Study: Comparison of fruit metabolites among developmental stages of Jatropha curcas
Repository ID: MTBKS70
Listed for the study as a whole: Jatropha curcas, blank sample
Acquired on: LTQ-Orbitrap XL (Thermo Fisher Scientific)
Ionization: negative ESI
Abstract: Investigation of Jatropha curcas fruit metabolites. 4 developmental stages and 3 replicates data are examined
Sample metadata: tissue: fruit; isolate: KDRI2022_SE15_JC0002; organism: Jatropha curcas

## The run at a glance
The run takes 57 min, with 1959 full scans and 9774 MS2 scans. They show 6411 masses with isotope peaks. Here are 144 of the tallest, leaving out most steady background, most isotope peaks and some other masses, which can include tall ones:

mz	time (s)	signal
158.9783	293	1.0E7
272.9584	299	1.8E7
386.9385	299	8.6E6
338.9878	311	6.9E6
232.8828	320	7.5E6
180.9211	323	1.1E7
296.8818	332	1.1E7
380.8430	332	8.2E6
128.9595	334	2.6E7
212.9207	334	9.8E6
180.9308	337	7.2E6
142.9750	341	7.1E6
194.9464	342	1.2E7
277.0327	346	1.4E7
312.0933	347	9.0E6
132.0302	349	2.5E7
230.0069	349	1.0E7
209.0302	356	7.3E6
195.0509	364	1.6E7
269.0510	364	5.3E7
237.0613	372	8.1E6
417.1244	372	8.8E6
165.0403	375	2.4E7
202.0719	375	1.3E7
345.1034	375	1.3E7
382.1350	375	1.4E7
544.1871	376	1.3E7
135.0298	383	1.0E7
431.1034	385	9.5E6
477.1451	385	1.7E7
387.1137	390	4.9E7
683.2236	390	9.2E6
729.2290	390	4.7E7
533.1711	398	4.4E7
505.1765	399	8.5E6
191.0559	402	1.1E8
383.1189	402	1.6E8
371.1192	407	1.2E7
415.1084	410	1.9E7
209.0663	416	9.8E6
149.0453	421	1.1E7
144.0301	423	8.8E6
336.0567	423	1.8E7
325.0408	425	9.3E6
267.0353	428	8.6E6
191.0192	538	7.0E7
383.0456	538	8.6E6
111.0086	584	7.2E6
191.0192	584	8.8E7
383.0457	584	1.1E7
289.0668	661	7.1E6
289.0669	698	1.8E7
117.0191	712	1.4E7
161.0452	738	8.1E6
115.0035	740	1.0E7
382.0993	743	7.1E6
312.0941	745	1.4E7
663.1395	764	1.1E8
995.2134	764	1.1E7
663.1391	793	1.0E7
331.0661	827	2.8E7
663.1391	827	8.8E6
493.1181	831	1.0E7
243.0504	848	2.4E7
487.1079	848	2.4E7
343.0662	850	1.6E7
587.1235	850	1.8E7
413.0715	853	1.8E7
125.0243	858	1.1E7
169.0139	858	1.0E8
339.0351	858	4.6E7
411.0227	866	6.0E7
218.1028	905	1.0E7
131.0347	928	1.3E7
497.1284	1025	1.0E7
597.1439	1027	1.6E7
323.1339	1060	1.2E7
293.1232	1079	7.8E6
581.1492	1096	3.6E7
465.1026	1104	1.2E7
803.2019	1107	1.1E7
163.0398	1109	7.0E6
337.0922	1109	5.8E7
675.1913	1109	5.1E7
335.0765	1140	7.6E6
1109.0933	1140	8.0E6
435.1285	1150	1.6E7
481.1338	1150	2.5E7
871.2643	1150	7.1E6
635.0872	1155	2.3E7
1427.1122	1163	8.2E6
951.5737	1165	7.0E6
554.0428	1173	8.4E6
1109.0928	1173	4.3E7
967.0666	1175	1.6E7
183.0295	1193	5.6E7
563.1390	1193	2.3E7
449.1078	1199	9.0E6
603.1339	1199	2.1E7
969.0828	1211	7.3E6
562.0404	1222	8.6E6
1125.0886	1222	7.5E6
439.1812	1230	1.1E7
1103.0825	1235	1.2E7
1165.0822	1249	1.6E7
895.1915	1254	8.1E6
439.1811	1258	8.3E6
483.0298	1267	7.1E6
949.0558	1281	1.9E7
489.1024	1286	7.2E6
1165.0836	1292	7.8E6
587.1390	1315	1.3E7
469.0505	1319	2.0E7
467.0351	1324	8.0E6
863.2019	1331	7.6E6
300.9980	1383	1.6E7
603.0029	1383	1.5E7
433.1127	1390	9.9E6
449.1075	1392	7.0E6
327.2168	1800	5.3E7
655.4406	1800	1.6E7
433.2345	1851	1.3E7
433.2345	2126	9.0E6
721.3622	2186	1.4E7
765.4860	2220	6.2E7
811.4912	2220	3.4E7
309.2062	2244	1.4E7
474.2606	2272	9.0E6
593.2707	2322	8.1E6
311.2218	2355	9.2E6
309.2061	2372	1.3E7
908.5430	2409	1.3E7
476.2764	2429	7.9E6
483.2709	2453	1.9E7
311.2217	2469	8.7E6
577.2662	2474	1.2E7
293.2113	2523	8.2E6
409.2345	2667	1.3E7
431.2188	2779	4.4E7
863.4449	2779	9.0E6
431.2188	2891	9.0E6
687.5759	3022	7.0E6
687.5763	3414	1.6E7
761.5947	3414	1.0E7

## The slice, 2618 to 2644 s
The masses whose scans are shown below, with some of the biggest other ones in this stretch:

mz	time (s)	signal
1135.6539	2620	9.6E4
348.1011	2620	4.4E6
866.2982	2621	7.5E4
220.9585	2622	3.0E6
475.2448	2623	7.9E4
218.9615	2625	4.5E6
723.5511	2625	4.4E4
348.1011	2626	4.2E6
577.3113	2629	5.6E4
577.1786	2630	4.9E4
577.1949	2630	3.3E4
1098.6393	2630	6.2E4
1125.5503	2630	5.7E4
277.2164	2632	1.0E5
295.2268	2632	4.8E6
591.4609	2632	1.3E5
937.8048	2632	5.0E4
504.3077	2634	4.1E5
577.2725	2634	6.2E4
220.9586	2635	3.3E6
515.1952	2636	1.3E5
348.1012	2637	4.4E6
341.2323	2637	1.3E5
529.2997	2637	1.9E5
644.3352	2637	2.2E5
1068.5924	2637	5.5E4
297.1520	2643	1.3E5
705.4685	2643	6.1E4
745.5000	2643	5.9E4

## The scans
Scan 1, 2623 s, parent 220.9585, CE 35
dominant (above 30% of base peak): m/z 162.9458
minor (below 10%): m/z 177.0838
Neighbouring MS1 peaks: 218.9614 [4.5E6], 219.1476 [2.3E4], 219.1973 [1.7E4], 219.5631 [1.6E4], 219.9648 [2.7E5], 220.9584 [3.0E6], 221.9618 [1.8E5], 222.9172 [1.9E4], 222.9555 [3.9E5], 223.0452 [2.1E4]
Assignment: Ion formula C8H5Cl2O3-; adduct and structure open. The selected precursor is its M+2 isotope peak.

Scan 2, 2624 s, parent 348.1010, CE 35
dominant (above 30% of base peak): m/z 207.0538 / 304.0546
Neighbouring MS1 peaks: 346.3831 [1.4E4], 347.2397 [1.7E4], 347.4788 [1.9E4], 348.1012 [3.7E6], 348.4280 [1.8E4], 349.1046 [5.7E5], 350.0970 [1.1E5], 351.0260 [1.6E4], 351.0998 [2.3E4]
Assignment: Tentatively Ampicillin, CC1(C)SC2C(NC(=O)C(N)c3ccccc3)C(=O)N2C1C(=O)O or a related isomer (C16H19N3O4S, [M-H]-). A better scan would help confirm this. (p = 0.56)

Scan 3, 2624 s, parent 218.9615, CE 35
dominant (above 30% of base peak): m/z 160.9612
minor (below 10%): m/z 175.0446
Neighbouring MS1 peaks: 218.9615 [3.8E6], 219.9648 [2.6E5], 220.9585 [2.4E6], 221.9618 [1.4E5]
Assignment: Ion formula C8H5Cl2O3-; adduct and structure open. Some main peaks are unassigned, so the spectrum may be mixed.

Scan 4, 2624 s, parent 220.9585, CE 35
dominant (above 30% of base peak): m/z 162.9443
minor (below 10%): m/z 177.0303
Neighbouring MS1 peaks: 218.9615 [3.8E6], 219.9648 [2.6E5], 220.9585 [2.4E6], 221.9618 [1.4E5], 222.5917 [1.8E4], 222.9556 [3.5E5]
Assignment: Best ion formula, uncertain: C8H5Cl2O3-. The selected precursor is its M+2 isotope peak.

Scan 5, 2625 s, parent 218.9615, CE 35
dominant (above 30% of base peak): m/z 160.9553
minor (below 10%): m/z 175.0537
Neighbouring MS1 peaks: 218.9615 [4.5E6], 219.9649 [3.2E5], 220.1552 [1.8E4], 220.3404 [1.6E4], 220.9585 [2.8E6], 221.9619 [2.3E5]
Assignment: Ion formula C8H5Cl2O3-; adduct and structure open. (p = 1.00). Likely class: Benzene and substituted derivatives.
Peaks:
m/z 160.9553 C6H3Cl2O- (loss of C2H2O2)

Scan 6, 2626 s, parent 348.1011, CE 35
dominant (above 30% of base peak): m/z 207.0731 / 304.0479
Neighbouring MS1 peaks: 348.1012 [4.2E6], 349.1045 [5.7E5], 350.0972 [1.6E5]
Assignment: Tentatively Ampicillin, CC1(C)SC2C(NC(=O)C(N)c3ccccc3)C(=O)N2C1C(=O)O or a related isomer (C16H19N3O4S, [M-H]-). A better scan would help confirm this. (p = 0.56)

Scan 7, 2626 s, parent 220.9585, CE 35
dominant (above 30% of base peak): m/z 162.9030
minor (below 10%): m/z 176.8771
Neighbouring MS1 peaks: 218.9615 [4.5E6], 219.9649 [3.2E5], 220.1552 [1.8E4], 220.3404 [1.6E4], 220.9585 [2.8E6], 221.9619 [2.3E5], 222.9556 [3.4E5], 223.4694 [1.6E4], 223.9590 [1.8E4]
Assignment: Best ion formula, uncertain: C8H5Cl2O3-. The selected precursor is its M+2 isotope peak.

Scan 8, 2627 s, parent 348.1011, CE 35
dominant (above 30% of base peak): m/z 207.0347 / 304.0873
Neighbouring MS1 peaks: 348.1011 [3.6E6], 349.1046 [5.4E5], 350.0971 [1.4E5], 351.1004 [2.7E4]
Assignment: Tentatively Ampicillin, CC1(C)SC2C(NC(=O)C(N)c3ccccc3)C(=O)N2C1C(=O)O or a related isomer (C16H19N3O4S, [M-H]-). A better scan would help confirm this. (p = 0.56)

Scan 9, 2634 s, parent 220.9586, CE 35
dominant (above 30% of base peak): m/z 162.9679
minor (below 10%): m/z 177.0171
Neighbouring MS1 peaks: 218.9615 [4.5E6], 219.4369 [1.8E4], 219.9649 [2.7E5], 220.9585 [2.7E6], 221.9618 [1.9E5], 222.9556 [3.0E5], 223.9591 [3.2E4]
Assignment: Best ion formula, uncertain: C8H5Cl2O3-. The selected precursor is its M+2 isotope peak.

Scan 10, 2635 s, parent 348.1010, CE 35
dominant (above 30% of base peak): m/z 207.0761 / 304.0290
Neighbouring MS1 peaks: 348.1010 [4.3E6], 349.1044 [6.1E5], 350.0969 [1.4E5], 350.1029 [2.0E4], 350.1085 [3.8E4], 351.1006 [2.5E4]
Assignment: Tentatively Ampicillin, CC1(C)SC2C(NC(=O)C(N)c3ccccc3)C(=O)N2C1C(=O)O or a related isomer (C16H19N3O4S, [M-H]-). A better scan would help confirm this. (p = 0.56).
Peaks:
m/z 207.0761 C10H11N2O3-

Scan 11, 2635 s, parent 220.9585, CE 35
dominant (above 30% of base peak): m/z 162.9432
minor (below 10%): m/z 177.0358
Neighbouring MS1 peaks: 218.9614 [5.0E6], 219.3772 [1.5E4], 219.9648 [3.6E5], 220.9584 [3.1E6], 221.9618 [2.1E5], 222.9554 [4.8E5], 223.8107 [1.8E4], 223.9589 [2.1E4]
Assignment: Ion formula C8H5Cl2O3-; adduct and structure open. The selected precursor is its M+2 isotope peak.

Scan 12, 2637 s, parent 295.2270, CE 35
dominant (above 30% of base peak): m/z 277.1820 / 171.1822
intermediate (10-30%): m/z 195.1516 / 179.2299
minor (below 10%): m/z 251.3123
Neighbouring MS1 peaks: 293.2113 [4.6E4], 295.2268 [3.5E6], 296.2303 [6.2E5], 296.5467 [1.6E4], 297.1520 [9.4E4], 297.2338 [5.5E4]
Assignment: Best ion formula, uncertain: C18H31O3-. A better scan would help confirm this. Some main peaks are unassigned, so the spectrum may be mixed.

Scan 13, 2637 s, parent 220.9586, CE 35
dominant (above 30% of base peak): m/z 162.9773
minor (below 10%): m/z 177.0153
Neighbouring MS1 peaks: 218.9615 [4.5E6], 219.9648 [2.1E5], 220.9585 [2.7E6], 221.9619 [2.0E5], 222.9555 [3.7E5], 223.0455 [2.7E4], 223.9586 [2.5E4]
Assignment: Best ion formula, uncertain: C8H5Cl2O3-. The selected precursor is its M+2 isotope peak.

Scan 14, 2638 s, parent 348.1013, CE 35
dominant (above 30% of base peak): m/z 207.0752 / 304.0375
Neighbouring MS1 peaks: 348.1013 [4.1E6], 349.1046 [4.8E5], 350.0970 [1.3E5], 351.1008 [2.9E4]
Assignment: Best ion formula, uncertain: C16H18N3O4S-. A better scan would help confirm this. Some main peaks are unassigned, so the spectrum may be mixed.

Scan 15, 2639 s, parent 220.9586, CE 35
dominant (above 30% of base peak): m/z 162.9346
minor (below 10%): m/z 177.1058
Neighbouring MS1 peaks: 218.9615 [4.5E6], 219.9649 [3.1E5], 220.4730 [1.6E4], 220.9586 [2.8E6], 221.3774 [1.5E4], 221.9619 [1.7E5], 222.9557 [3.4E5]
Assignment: Tentatively 2,4-Dichlorophenoxyacetic acid, O=C(O)COc1ccc(Cl)cc1Cl (C8H6Cl2O3, [M-H]-). The selected precursor is its M+2 isotope peak. (p = 0.61)

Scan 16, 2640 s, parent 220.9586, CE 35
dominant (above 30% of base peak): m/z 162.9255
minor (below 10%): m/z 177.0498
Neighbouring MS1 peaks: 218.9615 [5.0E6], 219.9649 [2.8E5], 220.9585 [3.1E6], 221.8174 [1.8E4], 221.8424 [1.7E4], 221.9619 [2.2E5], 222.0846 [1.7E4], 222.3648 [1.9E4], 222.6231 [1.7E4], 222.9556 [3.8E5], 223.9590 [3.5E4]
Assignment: Ion formula C8H5Cl2O3-; adduct and structure open. The selected precursor is its M+2 isotope peak.

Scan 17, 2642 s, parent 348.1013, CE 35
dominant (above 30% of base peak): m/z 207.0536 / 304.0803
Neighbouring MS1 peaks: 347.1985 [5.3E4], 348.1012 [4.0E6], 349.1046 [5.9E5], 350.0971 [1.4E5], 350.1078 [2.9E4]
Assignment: Tentatively Ampicillin, CC1(C)SC2C(NC(=O)C(N)c3ccccc3)C(=O)N2C1C(=O)O or a related isomer (C16H19N3O4S, [M-H]-). A better scan would help confirm this. (p = 0.56)

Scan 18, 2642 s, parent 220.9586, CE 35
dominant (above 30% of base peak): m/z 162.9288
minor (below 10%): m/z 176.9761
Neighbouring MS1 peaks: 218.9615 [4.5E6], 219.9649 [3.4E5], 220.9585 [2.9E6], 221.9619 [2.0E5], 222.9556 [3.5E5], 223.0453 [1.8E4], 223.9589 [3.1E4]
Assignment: Ion formula C8H5Cl2O3-; adduct and structure open. The selected precursor is its M+2 isotope peak.

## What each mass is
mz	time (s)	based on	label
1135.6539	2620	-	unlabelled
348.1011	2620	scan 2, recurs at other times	tentatively Ampicillin or an isomer, C16H19N3O4S [M-H]- (perhaps background, or a peak's tail)
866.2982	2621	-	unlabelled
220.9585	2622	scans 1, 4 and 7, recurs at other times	perhaps an isotope peak of C8H5Cl2O3- (perhaps background, or a peak's tail)
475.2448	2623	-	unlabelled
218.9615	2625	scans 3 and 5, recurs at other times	probably C8H5Cl2O3- (the spectrum may be mixed) (perhaps background, or a peak's tail)
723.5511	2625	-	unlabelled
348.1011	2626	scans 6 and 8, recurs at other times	tentatively Ampicillin or an isomer, C16H19N3O4S [M-H]- (perhaps background, or a peak's tail)
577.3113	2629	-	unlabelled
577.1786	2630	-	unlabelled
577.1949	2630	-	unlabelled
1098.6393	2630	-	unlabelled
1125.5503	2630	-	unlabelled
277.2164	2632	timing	probably [M-H-H2O]- of the molecule that gives 295.2268 (tentatively C18H32O3)
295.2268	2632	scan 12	tentatively C18H31O3- (the spectrum may be mixed), which with 277.2164 and 591.4609 fits [M-H]- of C18H32O3
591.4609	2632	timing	probably [2M-H]- of the molecule that gives 295.2268 (tentatively C18H32O3)
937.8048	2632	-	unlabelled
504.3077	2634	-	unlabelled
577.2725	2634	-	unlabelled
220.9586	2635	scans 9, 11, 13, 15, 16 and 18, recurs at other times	perhaps an isotope peak of C8H5Cl2O3- (perhaps background, or a peak's tail)
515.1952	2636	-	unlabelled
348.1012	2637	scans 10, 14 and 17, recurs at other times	tentatively Ampicillin or an isomer, C16H19N3O4S [M-H]- (perhaps background, or a peak's tail)
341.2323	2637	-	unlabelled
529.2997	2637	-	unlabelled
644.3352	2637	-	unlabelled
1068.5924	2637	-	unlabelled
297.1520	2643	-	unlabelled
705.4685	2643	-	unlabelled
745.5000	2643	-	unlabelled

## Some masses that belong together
- At 2632 s, 3 masses probably come from one molecule, C18H32O3: 295.2268 [M-H]-, 277.2164 [M-H-H2O]- and 591.4609 [2M-H]-.